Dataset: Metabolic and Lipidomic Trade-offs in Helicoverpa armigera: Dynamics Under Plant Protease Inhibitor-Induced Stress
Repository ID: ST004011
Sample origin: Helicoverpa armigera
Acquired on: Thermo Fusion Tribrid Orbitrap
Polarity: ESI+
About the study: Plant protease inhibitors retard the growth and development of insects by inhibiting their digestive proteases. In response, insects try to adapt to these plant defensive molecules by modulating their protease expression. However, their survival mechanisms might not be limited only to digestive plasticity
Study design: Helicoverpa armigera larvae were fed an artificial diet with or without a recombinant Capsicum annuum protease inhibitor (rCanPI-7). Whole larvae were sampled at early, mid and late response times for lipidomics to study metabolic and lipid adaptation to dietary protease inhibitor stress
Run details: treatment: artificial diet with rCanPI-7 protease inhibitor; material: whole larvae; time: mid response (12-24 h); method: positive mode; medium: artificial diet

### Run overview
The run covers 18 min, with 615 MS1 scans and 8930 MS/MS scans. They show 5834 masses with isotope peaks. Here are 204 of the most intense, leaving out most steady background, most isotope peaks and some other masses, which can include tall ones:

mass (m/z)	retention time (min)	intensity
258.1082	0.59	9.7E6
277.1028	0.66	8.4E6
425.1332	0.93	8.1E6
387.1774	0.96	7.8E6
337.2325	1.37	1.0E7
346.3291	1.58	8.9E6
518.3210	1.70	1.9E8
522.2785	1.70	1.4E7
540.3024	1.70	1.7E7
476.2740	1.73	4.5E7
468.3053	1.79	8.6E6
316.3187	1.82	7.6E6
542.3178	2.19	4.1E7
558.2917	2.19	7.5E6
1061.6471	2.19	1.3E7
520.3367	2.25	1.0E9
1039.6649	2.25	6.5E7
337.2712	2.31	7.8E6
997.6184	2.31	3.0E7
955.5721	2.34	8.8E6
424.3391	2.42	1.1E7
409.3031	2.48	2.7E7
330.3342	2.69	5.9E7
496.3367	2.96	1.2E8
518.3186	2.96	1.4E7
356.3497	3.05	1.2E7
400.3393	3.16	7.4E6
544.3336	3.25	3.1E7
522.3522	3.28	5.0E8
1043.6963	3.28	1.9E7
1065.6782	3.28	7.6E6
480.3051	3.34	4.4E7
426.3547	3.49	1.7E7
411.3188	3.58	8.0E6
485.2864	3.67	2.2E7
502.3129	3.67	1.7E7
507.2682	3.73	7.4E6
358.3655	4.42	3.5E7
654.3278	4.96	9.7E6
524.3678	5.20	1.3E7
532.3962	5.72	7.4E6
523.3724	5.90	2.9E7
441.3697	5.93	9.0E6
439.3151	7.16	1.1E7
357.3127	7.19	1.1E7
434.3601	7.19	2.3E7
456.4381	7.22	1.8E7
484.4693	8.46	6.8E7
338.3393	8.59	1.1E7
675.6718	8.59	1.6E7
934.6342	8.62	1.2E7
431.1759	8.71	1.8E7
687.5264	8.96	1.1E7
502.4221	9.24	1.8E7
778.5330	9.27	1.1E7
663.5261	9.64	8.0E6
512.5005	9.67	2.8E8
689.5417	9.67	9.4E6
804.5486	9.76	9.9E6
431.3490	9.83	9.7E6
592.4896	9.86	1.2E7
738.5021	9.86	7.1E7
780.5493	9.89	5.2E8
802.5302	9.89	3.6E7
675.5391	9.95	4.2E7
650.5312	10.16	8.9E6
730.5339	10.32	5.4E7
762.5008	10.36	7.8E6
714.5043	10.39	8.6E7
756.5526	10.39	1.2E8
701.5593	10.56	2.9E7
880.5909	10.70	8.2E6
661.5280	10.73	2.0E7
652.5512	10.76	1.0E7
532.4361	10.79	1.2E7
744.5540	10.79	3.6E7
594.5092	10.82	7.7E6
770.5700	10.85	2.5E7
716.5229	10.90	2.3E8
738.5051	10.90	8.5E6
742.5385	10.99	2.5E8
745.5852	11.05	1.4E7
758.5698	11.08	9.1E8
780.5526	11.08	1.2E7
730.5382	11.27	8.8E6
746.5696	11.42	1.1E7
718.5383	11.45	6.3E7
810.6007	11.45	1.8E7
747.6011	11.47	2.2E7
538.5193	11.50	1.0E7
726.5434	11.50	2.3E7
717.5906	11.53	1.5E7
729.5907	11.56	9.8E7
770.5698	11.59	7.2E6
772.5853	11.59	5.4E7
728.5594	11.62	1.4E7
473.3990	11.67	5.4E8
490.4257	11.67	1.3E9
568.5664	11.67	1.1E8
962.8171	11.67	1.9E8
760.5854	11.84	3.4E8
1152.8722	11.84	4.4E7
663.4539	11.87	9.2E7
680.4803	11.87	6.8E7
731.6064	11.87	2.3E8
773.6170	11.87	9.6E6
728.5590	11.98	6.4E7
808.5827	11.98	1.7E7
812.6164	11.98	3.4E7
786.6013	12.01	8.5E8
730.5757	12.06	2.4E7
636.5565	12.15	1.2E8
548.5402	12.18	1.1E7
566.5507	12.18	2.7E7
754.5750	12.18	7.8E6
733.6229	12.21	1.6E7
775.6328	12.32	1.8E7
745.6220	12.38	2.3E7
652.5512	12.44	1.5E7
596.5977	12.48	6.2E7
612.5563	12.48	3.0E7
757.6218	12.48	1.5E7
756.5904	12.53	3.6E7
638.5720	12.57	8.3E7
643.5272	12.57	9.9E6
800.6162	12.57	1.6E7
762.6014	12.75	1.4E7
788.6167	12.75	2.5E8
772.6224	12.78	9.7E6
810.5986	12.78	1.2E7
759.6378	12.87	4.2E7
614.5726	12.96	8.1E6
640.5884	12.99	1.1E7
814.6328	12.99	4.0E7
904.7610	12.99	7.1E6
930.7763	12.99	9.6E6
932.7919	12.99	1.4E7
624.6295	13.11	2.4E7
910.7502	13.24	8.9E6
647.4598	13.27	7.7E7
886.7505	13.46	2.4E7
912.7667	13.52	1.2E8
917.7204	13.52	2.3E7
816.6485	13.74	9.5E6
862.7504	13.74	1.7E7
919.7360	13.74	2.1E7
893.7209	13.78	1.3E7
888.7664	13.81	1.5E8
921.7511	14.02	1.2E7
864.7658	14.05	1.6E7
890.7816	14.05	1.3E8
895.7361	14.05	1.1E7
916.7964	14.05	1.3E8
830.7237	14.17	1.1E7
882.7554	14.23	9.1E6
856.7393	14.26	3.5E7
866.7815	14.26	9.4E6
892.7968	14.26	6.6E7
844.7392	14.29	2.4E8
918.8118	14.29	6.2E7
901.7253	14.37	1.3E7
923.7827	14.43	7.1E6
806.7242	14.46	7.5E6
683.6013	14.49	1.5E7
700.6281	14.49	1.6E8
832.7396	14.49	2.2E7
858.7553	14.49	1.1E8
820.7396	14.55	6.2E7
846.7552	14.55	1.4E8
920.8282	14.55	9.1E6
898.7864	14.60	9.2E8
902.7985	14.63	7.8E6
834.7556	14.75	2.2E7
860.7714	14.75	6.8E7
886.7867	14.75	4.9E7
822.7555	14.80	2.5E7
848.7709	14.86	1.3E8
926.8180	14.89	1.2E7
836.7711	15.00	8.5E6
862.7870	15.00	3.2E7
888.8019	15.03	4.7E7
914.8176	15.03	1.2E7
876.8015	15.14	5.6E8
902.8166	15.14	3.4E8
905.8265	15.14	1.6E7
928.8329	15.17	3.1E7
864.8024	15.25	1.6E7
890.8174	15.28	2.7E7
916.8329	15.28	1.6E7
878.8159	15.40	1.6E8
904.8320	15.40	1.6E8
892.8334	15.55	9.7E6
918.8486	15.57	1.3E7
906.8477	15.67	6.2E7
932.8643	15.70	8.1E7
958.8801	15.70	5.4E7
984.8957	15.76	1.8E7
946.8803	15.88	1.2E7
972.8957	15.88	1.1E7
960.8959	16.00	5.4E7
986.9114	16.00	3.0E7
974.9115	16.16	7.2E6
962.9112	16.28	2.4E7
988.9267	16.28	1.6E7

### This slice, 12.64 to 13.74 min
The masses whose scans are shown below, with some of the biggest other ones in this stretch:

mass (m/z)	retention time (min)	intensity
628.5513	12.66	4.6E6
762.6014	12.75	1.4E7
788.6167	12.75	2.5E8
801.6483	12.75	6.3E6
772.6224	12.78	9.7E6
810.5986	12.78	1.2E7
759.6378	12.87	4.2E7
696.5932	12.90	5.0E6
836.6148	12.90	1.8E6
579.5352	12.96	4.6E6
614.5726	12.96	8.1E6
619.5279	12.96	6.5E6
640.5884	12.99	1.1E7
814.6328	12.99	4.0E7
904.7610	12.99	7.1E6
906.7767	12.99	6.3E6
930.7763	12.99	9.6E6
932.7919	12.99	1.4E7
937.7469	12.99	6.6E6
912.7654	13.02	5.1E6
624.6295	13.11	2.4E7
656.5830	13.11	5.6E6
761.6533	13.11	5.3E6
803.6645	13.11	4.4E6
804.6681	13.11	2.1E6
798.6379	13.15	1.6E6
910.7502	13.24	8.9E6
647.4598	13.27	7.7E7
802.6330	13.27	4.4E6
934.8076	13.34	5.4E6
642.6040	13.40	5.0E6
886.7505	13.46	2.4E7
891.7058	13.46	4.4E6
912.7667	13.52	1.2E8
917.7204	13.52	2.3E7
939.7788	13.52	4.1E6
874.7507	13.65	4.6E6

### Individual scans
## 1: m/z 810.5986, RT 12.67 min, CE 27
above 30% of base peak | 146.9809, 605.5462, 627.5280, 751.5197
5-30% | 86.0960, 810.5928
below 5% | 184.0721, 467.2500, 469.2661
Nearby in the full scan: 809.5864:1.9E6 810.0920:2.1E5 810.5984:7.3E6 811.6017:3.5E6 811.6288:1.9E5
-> Lipid PC 36:1 (C44H86NO8P, [M+Na]+); chains and positions are not fixed. This ion alone may not settle the call. Estimated probability 0.92.

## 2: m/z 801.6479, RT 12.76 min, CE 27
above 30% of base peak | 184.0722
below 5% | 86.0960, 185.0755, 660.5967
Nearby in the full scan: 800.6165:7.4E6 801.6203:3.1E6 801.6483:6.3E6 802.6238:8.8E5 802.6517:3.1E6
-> Ion formula probably C45H90N2O7P+. This ion alone may not settle the call. Estimated probability 0.65.

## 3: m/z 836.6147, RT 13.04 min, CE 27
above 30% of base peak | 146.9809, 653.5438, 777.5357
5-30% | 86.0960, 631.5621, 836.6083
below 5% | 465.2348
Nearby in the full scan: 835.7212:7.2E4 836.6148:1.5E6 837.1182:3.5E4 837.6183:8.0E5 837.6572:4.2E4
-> Probably PC 38:2, C46H88NO8P, as [M+Na]+. This ion alone may not settle the call. Estimated probability 0.86.

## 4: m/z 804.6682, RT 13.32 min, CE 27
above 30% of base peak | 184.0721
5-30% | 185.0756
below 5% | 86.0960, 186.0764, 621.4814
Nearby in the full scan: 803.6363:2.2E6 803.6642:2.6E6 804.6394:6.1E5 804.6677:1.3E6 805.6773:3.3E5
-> Ion formula probably C45H92N2O7P+. What was isolated is the M+1 isotope of that ion. Estimated probability 0.70.

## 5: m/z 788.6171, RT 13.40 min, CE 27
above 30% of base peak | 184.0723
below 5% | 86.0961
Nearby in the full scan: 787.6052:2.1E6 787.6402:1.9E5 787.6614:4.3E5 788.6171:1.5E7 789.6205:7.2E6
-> This mass peaks at the same time as that of scan 1, and the two masses fit one molecule, C44H86NO8P, as [M+Na]+ there and [M+H]+ here. The ion is then C44H87NO8P+.

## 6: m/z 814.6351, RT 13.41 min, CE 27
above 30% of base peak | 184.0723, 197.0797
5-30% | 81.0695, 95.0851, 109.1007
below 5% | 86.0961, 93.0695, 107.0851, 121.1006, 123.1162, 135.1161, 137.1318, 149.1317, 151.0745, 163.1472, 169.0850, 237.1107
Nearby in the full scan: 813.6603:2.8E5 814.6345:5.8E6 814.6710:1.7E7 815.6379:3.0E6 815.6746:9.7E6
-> This mass peaks at the same time as that of scan 3, and together they fit one molecule, C46H88NO8P, as [M+Na]+ there and [M+H]+ here. The ion is then C46H89NO8P+.

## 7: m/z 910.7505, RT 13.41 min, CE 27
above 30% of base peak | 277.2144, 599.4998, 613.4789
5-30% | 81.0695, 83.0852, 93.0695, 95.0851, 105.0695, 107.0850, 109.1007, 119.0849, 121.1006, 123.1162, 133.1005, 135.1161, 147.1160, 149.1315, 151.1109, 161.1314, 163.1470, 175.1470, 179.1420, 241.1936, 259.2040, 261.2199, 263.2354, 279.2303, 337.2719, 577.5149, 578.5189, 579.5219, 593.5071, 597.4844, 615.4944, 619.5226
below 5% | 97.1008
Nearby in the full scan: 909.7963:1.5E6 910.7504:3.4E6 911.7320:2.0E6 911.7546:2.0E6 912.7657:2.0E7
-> Ion formula probably C57H100NO7+.

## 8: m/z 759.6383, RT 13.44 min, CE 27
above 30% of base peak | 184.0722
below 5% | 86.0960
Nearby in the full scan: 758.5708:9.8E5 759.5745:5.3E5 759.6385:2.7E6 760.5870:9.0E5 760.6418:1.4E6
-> Lipid SM 38:1;O2 (C43H87N2O6P, [M+H]+); chains and positions are not fixed. Estimated probability 1.00.

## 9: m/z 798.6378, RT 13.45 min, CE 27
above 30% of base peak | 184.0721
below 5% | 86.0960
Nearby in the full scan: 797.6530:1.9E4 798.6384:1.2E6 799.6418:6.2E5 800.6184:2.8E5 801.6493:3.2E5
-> Likely formula C46H88NO7P ([M+H]+, ion C46H89NO7P+). Estimated probability 0.99. Class: Glycerophospholipids.

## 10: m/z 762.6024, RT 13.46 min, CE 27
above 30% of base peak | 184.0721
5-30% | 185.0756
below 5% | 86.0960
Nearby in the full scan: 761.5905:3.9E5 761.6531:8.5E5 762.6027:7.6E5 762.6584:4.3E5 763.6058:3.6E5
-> Lipid: PC 34:0 (C42H84NO8P, [M+H]+). Only the total of carbons and double bonds is known.

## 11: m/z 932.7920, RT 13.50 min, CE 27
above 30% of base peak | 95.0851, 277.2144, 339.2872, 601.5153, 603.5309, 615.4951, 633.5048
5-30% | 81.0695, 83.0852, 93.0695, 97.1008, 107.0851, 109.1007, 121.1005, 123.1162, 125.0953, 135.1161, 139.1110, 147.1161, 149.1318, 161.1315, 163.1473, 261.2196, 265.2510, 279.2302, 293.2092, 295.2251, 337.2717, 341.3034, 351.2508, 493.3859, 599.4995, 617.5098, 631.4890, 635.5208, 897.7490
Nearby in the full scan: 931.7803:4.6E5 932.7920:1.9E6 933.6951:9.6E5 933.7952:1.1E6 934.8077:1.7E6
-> Ion formula probably C57H106NO8+.

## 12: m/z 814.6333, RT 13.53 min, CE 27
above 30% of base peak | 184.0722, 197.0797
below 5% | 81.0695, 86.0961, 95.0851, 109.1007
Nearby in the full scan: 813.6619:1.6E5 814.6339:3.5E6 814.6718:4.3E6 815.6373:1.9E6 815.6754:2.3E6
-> This mass peaks at the same time as that of scan 3, and together they fit one molecule, C46H88NO8P, as [M+Na]+ there and [M+H]+ here. So this ion is probably C46H89NO8P+.

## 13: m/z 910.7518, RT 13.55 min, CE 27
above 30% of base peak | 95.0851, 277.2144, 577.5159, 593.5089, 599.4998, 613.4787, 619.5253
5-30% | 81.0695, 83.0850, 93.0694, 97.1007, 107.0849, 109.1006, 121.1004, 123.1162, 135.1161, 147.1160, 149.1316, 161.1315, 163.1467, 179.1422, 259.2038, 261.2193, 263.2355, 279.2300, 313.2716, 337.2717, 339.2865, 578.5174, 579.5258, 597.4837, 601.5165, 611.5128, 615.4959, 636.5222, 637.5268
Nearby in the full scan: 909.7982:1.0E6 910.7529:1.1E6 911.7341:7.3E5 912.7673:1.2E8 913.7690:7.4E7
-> Ion formula probably C57H100NO7+.

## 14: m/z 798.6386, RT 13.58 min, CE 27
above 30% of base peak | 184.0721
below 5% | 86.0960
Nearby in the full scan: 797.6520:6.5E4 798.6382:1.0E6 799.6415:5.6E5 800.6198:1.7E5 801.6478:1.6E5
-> Likely formula C46H88NO7P ([M+H]+, ion C46H89NO7P+). Estimated probability 0.99. Class: Glycerophospholipids.

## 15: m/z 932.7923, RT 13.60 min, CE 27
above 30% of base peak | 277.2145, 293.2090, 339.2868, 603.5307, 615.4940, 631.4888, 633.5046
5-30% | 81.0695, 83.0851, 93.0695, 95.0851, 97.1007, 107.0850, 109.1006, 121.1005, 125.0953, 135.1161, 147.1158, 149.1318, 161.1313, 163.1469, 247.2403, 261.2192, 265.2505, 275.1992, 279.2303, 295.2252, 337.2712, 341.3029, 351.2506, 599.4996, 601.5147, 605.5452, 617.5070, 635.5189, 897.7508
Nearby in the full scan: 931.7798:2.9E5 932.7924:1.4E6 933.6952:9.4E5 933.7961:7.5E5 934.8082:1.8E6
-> Ion formula probably C57H106NO8+.

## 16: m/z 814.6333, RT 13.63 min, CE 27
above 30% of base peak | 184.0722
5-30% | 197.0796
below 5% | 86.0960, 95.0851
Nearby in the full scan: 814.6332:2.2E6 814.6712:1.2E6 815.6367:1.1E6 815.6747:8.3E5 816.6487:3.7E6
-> This mass peaks at the same time as that of scan 3, and together they fit one molecule, C46H88NO8P, as [M+Na]+ there and [M+H]+ here. Lipid: PC 38:2 (C46H88NO8P, [M+H]+).

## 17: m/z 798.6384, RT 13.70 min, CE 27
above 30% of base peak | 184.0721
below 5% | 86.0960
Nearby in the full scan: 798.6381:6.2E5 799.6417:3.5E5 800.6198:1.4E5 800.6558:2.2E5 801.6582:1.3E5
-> Likely formula C46H88NO7P ([M+H]+, ion C46H89NO7P+). Estimated probability 0.99. Class: Glycerophospholipids.

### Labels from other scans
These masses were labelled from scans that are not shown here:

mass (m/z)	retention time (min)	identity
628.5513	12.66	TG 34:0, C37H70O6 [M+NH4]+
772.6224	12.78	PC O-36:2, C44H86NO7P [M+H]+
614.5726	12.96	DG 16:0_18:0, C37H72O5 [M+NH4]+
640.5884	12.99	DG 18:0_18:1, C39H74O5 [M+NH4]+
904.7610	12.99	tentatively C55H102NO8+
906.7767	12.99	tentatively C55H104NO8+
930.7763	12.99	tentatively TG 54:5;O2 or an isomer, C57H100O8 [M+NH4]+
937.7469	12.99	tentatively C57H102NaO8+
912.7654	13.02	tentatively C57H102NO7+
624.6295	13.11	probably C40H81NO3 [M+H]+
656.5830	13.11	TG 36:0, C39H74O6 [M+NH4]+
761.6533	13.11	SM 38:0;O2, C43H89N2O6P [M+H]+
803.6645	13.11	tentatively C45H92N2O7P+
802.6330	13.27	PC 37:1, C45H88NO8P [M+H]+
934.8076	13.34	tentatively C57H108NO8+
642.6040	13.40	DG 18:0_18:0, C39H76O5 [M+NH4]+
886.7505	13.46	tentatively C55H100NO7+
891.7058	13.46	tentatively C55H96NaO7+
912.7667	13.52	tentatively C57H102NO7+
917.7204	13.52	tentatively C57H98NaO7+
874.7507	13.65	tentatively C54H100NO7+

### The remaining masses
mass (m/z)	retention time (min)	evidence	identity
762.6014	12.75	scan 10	PC 34:0, C42H84NO8P [M+H]+
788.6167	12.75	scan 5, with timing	probably [M+H]+ of the molecule that gives 810.5986 (likely PC 36:1)
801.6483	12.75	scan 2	tentatively C45H90N2O7P+
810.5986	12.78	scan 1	likely PC 36:1, C44H86NO8P [M+Na]+
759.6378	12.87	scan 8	SM 38:1;O2, C43H87N2O6P [M+H]+
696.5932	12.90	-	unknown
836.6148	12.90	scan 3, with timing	probably [M+Na]+ of the molecule that gives 814.6328 (PC 38:2)
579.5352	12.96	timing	probably [M+H-H2O]+ of the molecule that gives 614.5726 (DG 16:0_18:0)
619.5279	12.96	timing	probably [M+Na]+ of the molecule that gives 614.5726 (DG 16:0_18:0)
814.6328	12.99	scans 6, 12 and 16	PC 38:2, C46H88NO8P [M+H]+
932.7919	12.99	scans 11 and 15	tentatively C57H106NO8+
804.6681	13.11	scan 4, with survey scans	probably an isotope peak of 803.6645
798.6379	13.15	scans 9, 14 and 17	probably C46H88NO7P [M+H]+
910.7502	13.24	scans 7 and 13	tentatively C57H100NO7+
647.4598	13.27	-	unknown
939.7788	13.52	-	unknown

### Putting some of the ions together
- At 12.78 min, 2 masses probably come from one molecule, likely PC 36:1 (C44H86NO8P): 810.5986 [M+Na]+ and 788.6167 [M+H]+.
- At 12.96 min, 3 masses probably come from one molecule, DG 16:0_18:0 (C37H72O5): 614.5726 [M+NH4]+, 619.5279 [M+Na]+ and 579.5352 [M+H-H2O]+.
- At 12.99 min, 2 masses probably come from one molecule, PC 38:2 (C46H88NO8P): 814.6328 [M+H]+ and 836.6148 [M+Na]+.